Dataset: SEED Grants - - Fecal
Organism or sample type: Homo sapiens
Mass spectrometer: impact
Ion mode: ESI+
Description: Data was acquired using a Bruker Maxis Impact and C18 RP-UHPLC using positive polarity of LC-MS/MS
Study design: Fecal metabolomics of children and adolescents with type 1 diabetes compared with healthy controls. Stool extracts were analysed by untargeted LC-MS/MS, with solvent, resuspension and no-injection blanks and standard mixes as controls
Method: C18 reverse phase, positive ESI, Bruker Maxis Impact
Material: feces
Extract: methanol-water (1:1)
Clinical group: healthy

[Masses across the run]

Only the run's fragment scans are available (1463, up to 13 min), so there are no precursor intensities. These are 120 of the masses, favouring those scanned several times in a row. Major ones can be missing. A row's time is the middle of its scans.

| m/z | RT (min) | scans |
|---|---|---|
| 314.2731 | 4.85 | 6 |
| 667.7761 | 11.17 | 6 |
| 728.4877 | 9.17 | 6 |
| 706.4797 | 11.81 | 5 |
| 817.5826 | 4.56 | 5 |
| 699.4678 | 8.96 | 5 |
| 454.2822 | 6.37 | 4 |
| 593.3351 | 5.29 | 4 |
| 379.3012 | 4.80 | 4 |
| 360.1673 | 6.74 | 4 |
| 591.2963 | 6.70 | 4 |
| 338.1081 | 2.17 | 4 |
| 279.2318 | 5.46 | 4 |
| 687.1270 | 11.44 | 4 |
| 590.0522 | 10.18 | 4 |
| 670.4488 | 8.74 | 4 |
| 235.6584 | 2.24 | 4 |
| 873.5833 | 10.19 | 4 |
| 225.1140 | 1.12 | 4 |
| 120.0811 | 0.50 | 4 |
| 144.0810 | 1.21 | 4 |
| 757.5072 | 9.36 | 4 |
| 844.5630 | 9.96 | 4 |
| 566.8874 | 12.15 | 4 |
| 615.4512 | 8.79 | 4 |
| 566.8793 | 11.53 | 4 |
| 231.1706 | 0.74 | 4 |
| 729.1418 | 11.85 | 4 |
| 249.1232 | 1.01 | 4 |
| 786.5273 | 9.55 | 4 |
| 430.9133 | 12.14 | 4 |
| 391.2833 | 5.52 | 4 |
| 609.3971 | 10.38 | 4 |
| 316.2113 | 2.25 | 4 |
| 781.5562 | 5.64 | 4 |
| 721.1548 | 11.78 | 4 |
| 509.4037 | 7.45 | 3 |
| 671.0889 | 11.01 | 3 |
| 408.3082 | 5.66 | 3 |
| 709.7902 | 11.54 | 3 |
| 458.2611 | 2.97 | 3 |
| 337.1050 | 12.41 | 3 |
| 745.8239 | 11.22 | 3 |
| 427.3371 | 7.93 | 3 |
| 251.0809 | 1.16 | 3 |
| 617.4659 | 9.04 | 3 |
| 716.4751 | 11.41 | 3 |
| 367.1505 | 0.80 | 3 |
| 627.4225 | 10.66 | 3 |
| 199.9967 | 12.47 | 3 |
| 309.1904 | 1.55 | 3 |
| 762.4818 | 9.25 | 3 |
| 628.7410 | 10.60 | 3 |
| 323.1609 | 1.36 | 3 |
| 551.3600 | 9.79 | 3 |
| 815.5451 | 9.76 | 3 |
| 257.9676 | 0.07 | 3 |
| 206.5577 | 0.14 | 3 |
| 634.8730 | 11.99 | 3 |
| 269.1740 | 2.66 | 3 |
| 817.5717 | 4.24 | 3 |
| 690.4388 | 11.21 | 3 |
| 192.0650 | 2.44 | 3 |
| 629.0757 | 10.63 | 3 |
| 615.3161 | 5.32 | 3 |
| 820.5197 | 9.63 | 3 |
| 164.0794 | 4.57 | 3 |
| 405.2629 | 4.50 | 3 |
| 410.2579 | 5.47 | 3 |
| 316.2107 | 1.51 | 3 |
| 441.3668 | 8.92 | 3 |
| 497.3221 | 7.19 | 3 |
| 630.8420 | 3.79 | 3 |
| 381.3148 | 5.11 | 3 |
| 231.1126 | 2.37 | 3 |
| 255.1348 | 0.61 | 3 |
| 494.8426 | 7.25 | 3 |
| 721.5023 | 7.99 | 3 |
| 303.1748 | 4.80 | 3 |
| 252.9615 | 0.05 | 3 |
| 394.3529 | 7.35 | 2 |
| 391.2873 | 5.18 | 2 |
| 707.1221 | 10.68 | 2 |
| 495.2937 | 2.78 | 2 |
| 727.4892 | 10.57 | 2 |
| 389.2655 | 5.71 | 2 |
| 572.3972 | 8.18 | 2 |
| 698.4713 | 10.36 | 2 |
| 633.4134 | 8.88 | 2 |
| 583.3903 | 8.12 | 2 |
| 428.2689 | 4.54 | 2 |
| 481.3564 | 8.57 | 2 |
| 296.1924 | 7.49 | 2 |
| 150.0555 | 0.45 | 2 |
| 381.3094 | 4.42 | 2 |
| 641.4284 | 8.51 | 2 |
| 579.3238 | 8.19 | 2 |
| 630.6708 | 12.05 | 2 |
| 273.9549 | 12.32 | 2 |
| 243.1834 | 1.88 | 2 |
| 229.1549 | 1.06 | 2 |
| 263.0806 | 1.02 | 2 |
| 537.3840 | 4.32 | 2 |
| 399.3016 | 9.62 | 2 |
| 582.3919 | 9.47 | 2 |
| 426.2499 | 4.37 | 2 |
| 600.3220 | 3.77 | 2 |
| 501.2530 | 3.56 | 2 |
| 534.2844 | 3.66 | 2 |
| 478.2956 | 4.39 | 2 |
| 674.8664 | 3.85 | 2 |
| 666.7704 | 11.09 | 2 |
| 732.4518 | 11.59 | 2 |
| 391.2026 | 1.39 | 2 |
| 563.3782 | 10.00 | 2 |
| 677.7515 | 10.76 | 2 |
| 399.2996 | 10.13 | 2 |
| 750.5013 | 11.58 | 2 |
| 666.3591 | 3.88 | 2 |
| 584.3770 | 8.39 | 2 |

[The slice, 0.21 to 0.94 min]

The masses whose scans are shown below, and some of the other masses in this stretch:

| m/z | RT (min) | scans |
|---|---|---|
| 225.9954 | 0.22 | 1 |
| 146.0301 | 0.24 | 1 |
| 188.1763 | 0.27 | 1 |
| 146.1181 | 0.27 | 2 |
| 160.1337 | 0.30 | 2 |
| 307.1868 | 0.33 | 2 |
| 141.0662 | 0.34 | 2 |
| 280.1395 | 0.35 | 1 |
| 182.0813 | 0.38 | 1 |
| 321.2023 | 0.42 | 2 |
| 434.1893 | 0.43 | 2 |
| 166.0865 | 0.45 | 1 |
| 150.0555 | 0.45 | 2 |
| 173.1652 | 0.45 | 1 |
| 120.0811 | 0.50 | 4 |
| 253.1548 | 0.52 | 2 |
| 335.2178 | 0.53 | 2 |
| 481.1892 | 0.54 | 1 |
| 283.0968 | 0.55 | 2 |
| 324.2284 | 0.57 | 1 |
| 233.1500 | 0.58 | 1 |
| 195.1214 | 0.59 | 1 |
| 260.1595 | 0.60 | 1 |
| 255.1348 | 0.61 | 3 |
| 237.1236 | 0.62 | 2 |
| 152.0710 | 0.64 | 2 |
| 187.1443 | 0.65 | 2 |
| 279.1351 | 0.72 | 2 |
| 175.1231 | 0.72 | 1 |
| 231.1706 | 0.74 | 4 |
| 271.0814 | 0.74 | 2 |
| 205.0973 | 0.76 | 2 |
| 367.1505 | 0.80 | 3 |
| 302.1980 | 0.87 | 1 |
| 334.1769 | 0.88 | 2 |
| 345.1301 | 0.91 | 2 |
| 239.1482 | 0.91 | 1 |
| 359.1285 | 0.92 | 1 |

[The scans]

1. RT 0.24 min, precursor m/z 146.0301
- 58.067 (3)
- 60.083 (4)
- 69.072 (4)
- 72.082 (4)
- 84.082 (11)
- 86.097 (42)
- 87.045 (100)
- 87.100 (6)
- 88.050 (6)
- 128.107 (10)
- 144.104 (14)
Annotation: Not annotated.

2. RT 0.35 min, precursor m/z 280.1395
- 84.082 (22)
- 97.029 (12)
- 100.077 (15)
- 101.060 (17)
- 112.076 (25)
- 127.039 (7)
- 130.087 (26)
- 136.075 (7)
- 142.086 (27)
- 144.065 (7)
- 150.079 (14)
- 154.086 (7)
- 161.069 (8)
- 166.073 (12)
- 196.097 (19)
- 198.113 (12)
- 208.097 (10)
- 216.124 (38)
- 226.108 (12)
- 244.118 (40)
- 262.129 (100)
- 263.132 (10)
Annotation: C11H22NO7+; most likely C11H21NO7 as [M+H]+. No structure assigned. Confidence 0.98.
Peak assignments:
84.082 C5H10N+ (loss of C6H12O7)
97.029 C5H5O2+
100.077 C5H10NO+ (loss of C6H12O6)
101.060 C5H9O2+ (loss of C6H13NO5)
112.076 C6H10NO+ (loss of C5H12O6)
127.039 C6H7O3+
130.087 C6H12NO2+ (loss of C5H10O5)
136.075 C8H10NO+
142.086 C7H12NO2+ (loss of C4H10O5)
144.065 C6H10NO3+ (loss of C5H12O4)
154.086 C8H12NO2+
166.073 C5H12NO5+ (loss of C6H10O2)
196.097 C10H14NO3+
198.113 C10H16NO3+
208.097 C11H14NO3+
216.124 C10H18NO4+ (loss of CH2O2 + H2O)
226.108 C11H16NO4+ (loss of 3 H2O)
244.118 C11H18NO5+ (loss of 2 H2O)
262.129 C11H20NO6+ (loss of H2O)

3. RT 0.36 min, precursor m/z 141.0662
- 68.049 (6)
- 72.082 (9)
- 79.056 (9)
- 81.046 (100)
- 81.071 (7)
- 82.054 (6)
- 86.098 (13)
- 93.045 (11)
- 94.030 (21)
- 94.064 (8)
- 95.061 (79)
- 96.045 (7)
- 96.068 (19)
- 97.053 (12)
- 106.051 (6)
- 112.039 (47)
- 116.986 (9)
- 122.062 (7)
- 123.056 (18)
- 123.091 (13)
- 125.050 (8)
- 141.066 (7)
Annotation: C6H9N2O2+; most likely C6H8N2O2 as [M+H]+. No structure assigned. Confidence 0.96.
Possible structures for C6H8N2O2 [M+H]+ (probability):
imidazole propionate, O=C(O)CCc1c[nH]cn1 0.46
2-(1,2-dihydropyrazin-2-yl)acetic acid, O=C(O)CC1C=NC=CN1 0.03
not listed 0.51
Peak assignments:
68.049 C4H6N+ (loss of C2H3NO2)
81.046 C4H5N2+ (loss of C2H4O2)
93.045 C5H5N2+ (loss of CH4O2)
94.030 C5H4NO+ (loss of CH5NO)
95.061 C5H7N2+ (loss of CH2O2)
96.045 C5H6NO+ (loss of CH3NO)
112.039 C5H6NO2+ (loss of CH3N)
123.056 C6H7N2O+ (loss of H2O)
141.066 C6H9N2O2+ precursor

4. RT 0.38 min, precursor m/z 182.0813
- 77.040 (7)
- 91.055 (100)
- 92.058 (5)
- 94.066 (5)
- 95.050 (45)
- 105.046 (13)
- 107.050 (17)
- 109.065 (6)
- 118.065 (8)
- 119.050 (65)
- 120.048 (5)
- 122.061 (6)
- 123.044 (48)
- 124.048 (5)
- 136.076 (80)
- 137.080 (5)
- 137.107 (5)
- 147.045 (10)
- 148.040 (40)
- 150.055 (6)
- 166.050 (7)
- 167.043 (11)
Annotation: Level 3: C9H11NO3 | [M+H]+ | Tyrosine or isomer | NC(Cc1ccc(O)cc1)C(=O)O.
Peak assignments:
77.040 C6H5+ (loss of C3H7NO3)
91.055 C7H7+ (loss of C2H5NO3)
95.050 C6H7O+ (loss of C3H5NO2)
107.050 C7H7O+ (loss of C2H5NO2)
109.065 C7H9O+ (loss of C2H3NO2)
118.065 C8H8N+ (loss of CH2O2 + H2O)
119.050 C8H7O+ (loss of CH5NO2)
123.044 C7H7O2+ (loss of C2H5NO)
136.076 C8H10NO+ (loss of CH2O2)
147.045 C9H7O2+ (loss of H2O + NH3)

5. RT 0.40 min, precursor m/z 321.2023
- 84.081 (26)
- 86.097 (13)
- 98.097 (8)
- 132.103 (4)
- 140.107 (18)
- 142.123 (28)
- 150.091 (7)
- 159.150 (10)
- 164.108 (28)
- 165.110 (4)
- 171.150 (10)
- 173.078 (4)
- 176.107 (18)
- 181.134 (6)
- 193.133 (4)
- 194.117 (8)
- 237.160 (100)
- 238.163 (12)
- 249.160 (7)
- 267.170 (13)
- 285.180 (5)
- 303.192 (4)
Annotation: C14H29N2O6+; most likely C14H28N2O6 as [M+H]+. No structure assigned. Confidence 0.94.
Possible structures for C14H28N2O6 [M+H]+ (probability):
CCC(=O)NCCCCCNCC(=O)C(O)C(O)C(O)CO (in silico) 0.20
not listed 0.80
Peak assignments:
84.081 C5H10N+
86.097 C5H12N+
98.097 C6H12N+
140.107 C8H14NO+ (loss of C6H15NO5)
142.123 C8H16NO+ (loss of C6H13NO5)
150.091 C9H12NO+
159.150 C8H19N2O+ (loss of C6H10O5)
164.108 C10H14NO+
171.150 C9H19N2O+ (loss of C5H10O5)
176.107 C11H14NO+
194.117 C11H16NO2+
237.160 C13H21N2O2+
249.160 C14H21N2O2+
267.170 C14H23N2O3+ (loss of 3 H2O)
285.180 C14H25N2O4+ (loss of 2 H2O)
303.192 C14H27N2O5+ (loss of H2O)

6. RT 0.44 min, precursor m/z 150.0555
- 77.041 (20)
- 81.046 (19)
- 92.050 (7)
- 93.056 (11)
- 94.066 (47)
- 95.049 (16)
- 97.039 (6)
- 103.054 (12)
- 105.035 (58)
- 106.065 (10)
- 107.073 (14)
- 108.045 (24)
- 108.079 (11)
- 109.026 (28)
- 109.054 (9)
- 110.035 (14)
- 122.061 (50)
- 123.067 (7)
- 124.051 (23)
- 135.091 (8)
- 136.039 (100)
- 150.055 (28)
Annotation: The ion is C8H8NO2+. Confidence 1.00.
Possible structures for C8H9NO3 [M+H-H2O]+ (probability):
Glycin, O=C(O)CNc1ccc(O)cc1 0.15
3-amino-4-methoxybenzoic acid, COc1ccc(C(=O)O)cc1N 0.03
Methyl 3-amino-4-hydroxybenzoate, COC(=O)c1ccc(O)c(N)c1 0.03
not listed 0.79
Peak assignments:
77.041 C6H5+ (loss of C2H3NO2)
92.050 C6H6N+ (loss of C2H2O2)
94.066 C6H8N+ (loss of C2O2)
95.049 C6H7O+ (loss of C2HNO)
105.035 C7H5O+ (loss of CH3NO)
106.065 C7H8N+ (loss of CO2)
108.045 C6H6NO+ (loss of C2H2O)
122.061 C7H8NO+ (loss of CO)
136.039 C7H6NO2+ (loss of CH2)
150.055 C8H8NO2+ precursor

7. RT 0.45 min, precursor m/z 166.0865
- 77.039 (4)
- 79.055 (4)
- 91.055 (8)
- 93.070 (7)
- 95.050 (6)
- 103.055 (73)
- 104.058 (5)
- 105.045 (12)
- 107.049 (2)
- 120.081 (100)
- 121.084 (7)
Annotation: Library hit: Phenylalanine; C9H11NO2; [M+H]+; NC(Cc1ccccc1)C(=O)O.
Peak assignments:
79.055 C6H7+ (piece *c1ccccc1)
91.055 C7H7+ benzyl/tropylium
93.070 C7H9+ (piece *Cc1ccccc1)
95.050 C6H7O+ (loss of C3H5NO)
103.055 C8H7+ (loss of CH5NO2)
120.081 C8H10N+ phenylalanine immonium

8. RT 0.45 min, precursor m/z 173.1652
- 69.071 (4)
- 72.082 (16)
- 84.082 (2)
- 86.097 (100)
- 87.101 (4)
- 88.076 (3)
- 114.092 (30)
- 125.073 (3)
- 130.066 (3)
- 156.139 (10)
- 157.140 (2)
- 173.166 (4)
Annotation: C9H21N2O+; most likely C9H20N2O as [M+H]+. No structure assigned. Confidence 0.98.
Peak assignments:
69.071 C5H9+ (loss of C4H12N2O)
72.082 C4H10N+ (loss of C5H11NO)
86.097 C5H12N+ (loss of C4H9NO)
114.092 C6H12NO+ (loss of C3H9N)
156.139 C9H18NO+ (loss of NH3)
173.166 C9H21N2O+ precursor

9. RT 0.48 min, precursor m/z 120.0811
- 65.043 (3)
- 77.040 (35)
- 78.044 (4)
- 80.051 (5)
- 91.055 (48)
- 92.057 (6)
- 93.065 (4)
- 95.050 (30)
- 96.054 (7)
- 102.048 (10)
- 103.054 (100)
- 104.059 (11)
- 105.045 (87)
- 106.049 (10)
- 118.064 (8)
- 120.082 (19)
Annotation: The ion is C8H10N+. Possibly formed in the source. Confidence 1.00.
Peak assignments:
77.040 C6H5+ (loss of C2H5N)
80.051 C5H6N+ (loss of C3H4)
91.055 C7H7+ (loss of CH3N)
103.054 C8H7+ (loss of NH3)
120.082 C8H10N+ precursor

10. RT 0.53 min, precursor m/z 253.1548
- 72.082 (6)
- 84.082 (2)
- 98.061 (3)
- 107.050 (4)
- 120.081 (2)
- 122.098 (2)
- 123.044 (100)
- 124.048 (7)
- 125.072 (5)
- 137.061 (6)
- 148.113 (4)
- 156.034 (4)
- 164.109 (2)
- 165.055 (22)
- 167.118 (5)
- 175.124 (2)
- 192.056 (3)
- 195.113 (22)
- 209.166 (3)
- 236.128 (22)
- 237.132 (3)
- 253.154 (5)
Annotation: [M+H]+ of C13H20N2O3; best candidate, uncertain: N-(4-aminobutyl)-3-(3,4-dihydroxyphenyl)propanimidic acid, NCCCCNC(=O)CCc1ccc(O)c(O)c1. Confidence 0.70.
Possible structures for C13H20N2O3 [M+H]+ (probability):
N-(4-aminobutyl)-3-(3,4-dihydroxyphenyl)propanimidic acid, NCCCCNC(=O)CCc1ccc(O)c(O)c1 0.70
not listed 0.30
Peak assignments:
72.082 C4H10N+ (loss of C9H11NO3)
123.044 C7H7O2+ (loss of C6H14N2O)
125.072 C6H9N2O+ (loss of C7H12O2)
137.061 C8H9O2+ (loss of C5H12N2O)
165.055 C9H9O3+ (loss of C4H12N2)
167.118 C9H15N2O+ (loss of C4H6O2)
195.113 C10H15N2O2+ (loss of C3H6O)
236.128 C13H18NO3+ (loss of NH3)
253.154 C13H21N2O3+ precursor

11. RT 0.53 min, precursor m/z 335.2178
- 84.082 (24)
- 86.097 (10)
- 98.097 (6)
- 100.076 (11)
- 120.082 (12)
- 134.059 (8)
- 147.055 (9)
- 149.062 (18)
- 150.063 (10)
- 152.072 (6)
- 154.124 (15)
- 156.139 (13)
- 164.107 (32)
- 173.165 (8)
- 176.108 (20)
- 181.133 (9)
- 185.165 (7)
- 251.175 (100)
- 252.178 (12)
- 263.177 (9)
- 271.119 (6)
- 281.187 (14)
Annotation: C15H31N2O6+; most likely C15H30N2O6 as [M+H]+. No structure assigned. Confidence 0.81.
Possible structures for C15H30N2O6 [M+H]+ (probability):
CCCC(=O)NCCCCCNCC(=O)C(O)C(O)C(O)CO (in silico) 0.12
not listed 0.88
Peak assignments:
84.082 C5H10N+
86.097 C5H12N+
98.097 C6H12N+
100.076 C5H10NO+
120.082 C8H10N+
134.059 C8H8NO+
147.055 C8H7N2O+
149.062 C9H9O2+
152.072 C8H10NO2+
154.124 C9H16NO+ (loss of C6H15NO5)
156.139 C9H18NO+ (loss of C6H13NO5)
164.107 C10H14NO+
173.165 C9H21N2O+ (loss of C6H10O5)
176.108 C11H14NO+
181.133 C10H17N2O+
185.165 C10H21N2O+ (loss of C5H10O5)
251.175 C14H23N2O2+
263.177 C15H23N2O2+
281.187 C15H25N2O3+ (loss of 3 H2O)

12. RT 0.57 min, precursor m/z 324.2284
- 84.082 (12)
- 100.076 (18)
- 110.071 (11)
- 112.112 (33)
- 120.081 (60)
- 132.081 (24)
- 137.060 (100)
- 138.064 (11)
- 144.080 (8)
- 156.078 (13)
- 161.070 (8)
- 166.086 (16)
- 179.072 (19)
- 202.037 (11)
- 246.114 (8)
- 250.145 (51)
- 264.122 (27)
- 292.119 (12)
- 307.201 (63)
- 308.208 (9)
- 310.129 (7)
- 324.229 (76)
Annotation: Ion formula probably C17H30N3O3+. Confidence 0.52.
Possible structures for C17H29N3O3 [M+H]+ (probability):
COc1cc(CCC(=O)NCCCNCCCCN)ccc1O (in silico) 0.12
not listed 0.88
Peak assignments:
84.082 C5H10N+
100.076 C5H10NO+
110.071 C5H8N3+
112.112 C7H14N+
120.081 C8H10N+
132.081 C9H10N+ (loss of C8H20N2O3)
137.060 C8H9O2+ (loss of C9H21N3O)
144.080 C10H10N+
156.078 C6H10N3O2+ (loss of C11H20O)
161.070 C9H9N2O+
166.086 C9H12NO2+ (loss of C8H18N2O)
179.072 C10H11O3+ (loss of C7H19N3)
250.145 C14H20NO3+ (loss of C3H10N2)
307.201 C17H27N2O3+ (loss of NH3)
324.229 C17H30N3O3+ precursor

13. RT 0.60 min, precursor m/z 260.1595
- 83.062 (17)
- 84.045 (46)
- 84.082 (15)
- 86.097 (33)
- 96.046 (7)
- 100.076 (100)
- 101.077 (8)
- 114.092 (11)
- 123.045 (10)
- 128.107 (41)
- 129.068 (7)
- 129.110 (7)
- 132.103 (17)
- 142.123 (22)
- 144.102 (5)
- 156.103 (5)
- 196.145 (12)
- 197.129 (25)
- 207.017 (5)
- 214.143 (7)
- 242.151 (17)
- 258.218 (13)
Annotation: C11H22N3O4+; most likely C11H21N3O4 as [M+H]+. No structure assigned. Confidence 0.94.
Peak assignments:
83.062 C4H7N2+ (loss of C7H15NO4)
84.045 C4H6NO+ (loss of C7H16N2O3)
84.082 C5H10N+ (loss of C6H12N2O4)
86.097 C5H12N+ (loss of C6H10N2O4)
96.046 C5H6NO+ (loss of C6H16N2O3)
100.076 C5H10NO+ (loss of C6H12N2O3)
114.092 C6H12NO+ (loss of C5H10N2O3)
123.045 C7H7O2+
128.107 C7H14NO+ (loss of C4H8N2O3)
129.068 C5H9N2O2+ (loss of C6H13NO2)
132.103 C6H14NO2+ (loss of C5H8N2O2)
142.123 C8H16NO+ (loss of C3H6N2O3)
144.102 C7H14NO2+ (loss of C4H8N2O2)
156.103 C8H14NO2+ (loss of C3H8N2O2)
196.145 C10H18N3O+ (loss of CH2O2 + H2O)
197.129 C10H17N2O2+ (loss of CH5NO2)
242.151 C11H20N3O3+ (loss of H2O)

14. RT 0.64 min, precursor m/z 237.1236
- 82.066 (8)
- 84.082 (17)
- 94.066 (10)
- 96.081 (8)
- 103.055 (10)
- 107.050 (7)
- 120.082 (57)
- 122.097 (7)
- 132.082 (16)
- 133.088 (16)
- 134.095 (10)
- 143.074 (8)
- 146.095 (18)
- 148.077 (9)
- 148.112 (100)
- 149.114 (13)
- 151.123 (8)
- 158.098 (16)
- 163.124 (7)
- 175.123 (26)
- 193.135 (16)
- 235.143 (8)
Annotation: The ion is C12H17N2O3+. Confidence 0.99.
Peak assignments:
82.066 C5H8N+ (loss of C7H9NO3)
84.082 C5H10N+ (loss of C7H7NO3)
94.066 C6H8N+ (loss of C6H9NO3)
96.081 C6H10N+ (loss of C6H7NO3)
103.055 C8H7+ (loss of C4H10N2O3)
107.050 C7H7O+ (loss of C5H10N2O2)
120.082 C8H10N+ (loss of C4H7NO3)
122.097 C8H12N+ (loss of C4H5NO3)
132.082 C9H10N+ (loss of C3H7NO3)
134.095 C9H12N+ (loss of C3H5NO3)
148.077 C9H10NO+ (loss of C3H7NO2)
148.112 C10H14N+ (loss of C2H3NO3)
151.123 C9H15N2+ (loss of C3H2O3)
158.098 C11H12N+ (loss of CH5NO3)
163.124 C10H15N2+ (loss of C2H2O3)
175.123 C11H15N2+ (loss of CH2O3)
193.135 C11H17N2O+ (loss of CO2)

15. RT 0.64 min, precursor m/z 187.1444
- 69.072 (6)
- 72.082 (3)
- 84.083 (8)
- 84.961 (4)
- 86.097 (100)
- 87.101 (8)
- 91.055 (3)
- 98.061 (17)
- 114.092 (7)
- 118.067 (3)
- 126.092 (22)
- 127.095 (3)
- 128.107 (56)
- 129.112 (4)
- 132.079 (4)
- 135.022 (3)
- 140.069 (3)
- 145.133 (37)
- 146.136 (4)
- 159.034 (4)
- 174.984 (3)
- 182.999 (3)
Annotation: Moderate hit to N-(5-acetamidopentyl)acetamide, CC(=O)NCCCCCNC(C)=O; C9H18N2O2 as [M+H]+. The formula is firmer than the structure.
Peak assignments:
69.072 C5H9+ (loss of C4H10N2O2)
72.082 C4H10N+ (loss of C5H9NO2)
86.097 C5H12N+ (loss of C4H7NO2)
114.092 C6H12NO+ (loss of C3H7NO)
126.092 C7H12NO+ (loss of C2H7NO)
128.107 C7H14NO+ (loss of C2H5NO)
145.133 C7H17N2O+ (loss of C2H2O)

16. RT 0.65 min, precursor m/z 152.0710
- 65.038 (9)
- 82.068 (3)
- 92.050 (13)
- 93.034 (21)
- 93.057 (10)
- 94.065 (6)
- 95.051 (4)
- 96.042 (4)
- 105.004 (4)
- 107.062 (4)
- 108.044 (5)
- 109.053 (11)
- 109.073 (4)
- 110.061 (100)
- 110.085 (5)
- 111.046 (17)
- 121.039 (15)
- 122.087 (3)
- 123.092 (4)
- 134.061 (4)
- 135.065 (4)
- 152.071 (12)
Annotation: Best structure, with high confidence: Acetaminophen, CC(=O)Nc1ccc(O)cc1 (C8H9NO2, [M+H]+). Confidence 0.92.
Possible structures for C8H9NO2 [M+H]+ (probability):
Acetaminophen, CC(=O)Nc1ccc(O)cc1 0.92
not listed 0.08
Peak assignments:
65.038 C5H5+ (loss of C3H5NO2)
92.050 C6H6N+ (loss of C2H4O2)
93.034 C6H5O+ (piece *c1ccc(O)cc1)
94.065 C6H8N+ (loss of C2H2O2)
108.044 C6H6NO+ (loss of C2H4O)
110.061 C6H8NO+ (loss of C2H2O)
111.046 C6H7O2+ (loss of C2H3N)
134.061 C8H8NO+ (loss of H2O)
152.071 C8H10NO2+ precursor

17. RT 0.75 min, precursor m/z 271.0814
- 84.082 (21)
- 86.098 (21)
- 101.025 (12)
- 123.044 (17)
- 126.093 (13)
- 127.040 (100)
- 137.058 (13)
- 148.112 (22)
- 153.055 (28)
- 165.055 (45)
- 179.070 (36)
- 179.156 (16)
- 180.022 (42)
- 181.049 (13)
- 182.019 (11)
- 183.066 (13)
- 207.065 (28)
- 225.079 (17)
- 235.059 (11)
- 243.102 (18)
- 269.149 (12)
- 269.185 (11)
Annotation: Mass differences fit 2 H2O to 235.059, CH2O2 + H2O to 207.065. Fragments with one fitting formula: 84.082 C5H10N+. Commonly read as 84.082 (lysine or pipecolate immonium), though other structures fit. Candidate ion formulas, none certain: C13H11N4O3+, score 0.11.

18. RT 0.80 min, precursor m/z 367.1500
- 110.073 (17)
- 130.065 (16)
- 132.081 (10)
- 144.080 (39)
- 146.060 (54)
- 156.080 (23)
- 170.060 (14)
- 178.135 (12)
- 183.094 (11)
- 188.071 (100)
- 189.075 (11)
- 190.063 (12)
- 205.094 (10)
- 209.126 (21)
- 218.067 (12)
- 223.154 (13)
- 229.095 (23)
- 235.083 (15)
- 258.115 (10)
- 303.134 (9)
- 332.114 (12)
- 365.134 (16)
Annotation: [M+H]+ of C17H22N2O7; best candidate, uncertain: 1-beta-D-Glucopyranosyl-L-tryptophan, NC(Cc1cn(C2OC(CO)C(O)C(O)C2O)c2ccccc12)C(=O)O. Confidence 0.67.
Possible structures for C17H22N2O7 [M+H]+ (probability):
1-beta-D-Glucopyranosyl-L-tryptophan, NC(Cc1cn(C2OC(CO)C(O)C(O)C2O)c2ccccc12)C(=O)O 0.67
Tryptophan 2-C-mannoside, NC(Cc1c(C2OC(CO)C(O)C(O)C2O)[nH]c2ccccc12)C(=O)O 0.09
not listed 0.24
Peak assignments:
130.065 C9H8N+
132.081 C9H10N+
144.080 C10H10N+
146.060 C9H8NO+
156.080 C11H10N+
170.060 C11H8NO+ (loss of C6H15NO6)
183.094 C12H11N2+ (loss of C5H12O7)
188.071 C11H10NO2+ (loss of C6H13NO5)
218.067 C8H12NO6+ (loss of C9H11NO)
235.083 C9H15O7+ (loss of C8H8N2)
258.115 C15H16NO3+ (loss of C2H7NO4)
303.134 C16H19N2O4+ (loss of CH2O2 + H2O)
332.114 C17H18NO6+ (loss of H2O + NH3)

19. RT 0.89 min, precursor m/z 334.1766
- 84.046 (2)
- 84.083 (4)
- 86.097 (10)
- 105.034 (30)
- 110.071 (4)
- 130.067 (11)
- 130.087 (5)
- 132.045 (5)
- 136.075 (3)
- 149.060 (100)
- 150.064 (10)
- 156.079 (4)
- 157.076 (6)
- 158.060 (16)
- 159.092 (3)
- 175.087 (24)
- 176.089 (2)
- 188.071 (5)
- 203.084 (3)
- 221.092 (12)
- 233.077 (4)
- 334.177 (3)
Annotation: Fragments with one fitting formula: 86.097 C5H12N+. Candidate ion formulas, none certain: C17H24N3O4+, score 0.34.

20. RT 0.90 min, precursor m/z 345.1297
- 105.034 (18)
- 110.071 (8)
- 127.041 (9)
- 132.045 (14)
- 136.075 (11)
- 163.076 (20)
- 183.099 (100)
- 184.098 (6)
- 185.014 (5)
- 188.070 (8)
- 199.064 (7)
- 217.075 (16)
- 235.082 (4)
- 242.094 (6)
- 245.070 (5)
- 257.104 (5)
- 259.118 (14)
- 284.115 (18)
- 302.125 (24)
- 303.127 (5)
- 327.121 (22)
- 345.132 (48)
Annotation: Mass differences fit H2O to 327.121, HNCO to 302.125. Candidate ion formulas, none certain: C14H21N2O8+, score 0.79. Top candidate: [M+H]+ of C14H20N2O8. Under C14H21N2O8+: fragment formulas: 327.121 C14H19N2O7+, 302.125 C13H20NO7+, 284.115 C13H18NO6+, 257.104 C12H17O6+, 235.082 C9H15O7+, 188.070 C11H10NO2+, 184.098 C9H14NO3+, 183.099 C5H15N2O5+, 163.076 C10H11O2+, 136.075 C8H10NO+, 132.045 C8H6NO+, 127.041 C6H7O3+, 105.034 C7H5O+.

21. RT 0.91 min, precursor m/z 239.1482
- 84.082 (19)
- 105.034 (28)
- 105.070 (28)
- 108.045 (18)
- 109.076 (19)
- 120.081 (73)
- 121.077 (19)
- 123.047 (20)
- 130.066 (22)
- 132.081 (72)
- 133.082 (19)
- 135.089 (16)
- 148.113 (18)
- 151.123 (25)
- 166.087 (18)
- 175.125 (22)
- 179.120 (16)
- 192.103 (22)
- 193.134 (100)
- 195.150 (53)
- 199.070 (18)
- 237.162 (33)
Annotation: Fragments with one fitting formula: 84.082 C5H10N+. Commonly read as 84.082 (lysine or pipecolate immonium), though other structures fit.

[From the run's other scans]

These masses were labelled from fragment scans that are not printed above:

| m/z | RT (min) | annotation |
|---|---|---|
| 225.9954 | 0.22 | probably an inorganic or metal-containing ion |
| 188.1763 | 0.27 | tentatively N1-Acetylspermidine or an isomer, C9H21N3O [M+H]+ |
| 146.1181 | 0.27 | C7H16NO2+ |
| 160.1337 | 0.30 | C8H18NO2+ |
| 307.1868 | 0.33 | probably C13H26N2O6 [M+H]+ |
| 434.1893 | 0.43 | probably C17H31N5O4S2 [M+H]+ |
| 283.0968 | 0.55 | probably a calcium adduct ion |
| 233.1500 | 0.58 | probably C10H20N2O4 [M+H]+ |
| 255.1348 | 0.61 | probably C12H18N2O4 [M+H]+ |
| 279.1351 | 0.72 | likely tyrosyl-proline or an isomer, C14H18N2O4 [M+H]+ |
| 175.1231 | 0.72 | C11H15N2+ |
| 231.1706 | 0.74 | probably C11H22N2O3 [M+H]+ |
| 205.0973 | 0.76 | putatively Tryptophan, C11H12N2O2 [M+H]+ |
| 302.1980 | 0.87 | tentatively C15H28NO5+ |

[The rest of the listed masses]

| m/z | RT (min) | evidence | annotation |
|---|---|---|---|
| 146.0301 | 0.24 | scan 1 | unknown |
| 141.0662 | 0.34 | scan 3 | probably C6H8N2O2 [M+H]+ |
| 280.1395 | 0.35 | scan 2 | probably C11H21NO7 [M+H]+ |
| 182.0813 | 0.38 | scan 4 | tentatively Tyrosine or an isomer, C9H11NO3 [M+H]+ |
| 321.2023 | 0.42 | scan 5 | probably C14H28N2O6 [M+H]+ |
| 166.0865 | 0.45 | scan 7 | putatively Phenylalanine, C9H11NO2 [M+H]+ |
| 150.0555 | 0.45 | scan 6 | C8H8NO2+ |
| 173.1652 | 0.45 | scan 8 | probably C9H20N2O [M+H]+ |
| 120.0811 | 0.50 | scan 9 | C8H10N+ |
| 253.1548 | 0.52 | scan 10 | tentatively N-(4-aminobutyl)-3-(3,4-dihydroxyphenyl)propanimidic acid, C13H20N2O3 [M+H]+ |
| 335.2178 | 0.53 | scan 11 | probably C15H30N2O6 [M+H]+ |
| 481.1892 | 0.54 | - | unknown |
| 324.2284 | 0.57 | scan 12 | tentatively C17H30N3O3+ |
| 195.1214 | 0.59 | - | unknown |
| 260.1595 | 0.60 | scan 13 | probably C11H21N3O4 [M+H]+ |
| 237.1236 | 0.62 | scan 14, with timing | probably [M+H-H2O]+ of the molecule that gives 255.1348 (C12H18N2O4) |
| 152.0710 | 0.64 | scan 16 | Acetaminophen, C8H9NO2 [M+H]+ |
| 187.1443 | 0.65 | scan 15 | tentatively N-(5-acetamidopentyl)acetamide or an isomer, C9H18N2O2 [M+H]+ |
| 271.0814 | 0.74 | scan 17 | unknown |
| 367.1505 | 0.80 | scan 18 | tentatively 1-beta-D-Glucopyranosyl-L-tryptophan, C17H22N2O7 [M+H]+ |
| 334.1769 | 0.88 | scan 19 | unknown |
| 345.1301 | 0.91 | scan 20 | unknown |
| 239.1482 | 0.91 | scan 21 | unknown |
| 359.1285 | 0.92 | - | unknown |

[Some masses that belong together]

- At 0.61 min, 2 masses probably come from one molecule, C12H18N2O4: 255.1348 [M+H]+ and 237.1236 [M+H-H2O]+.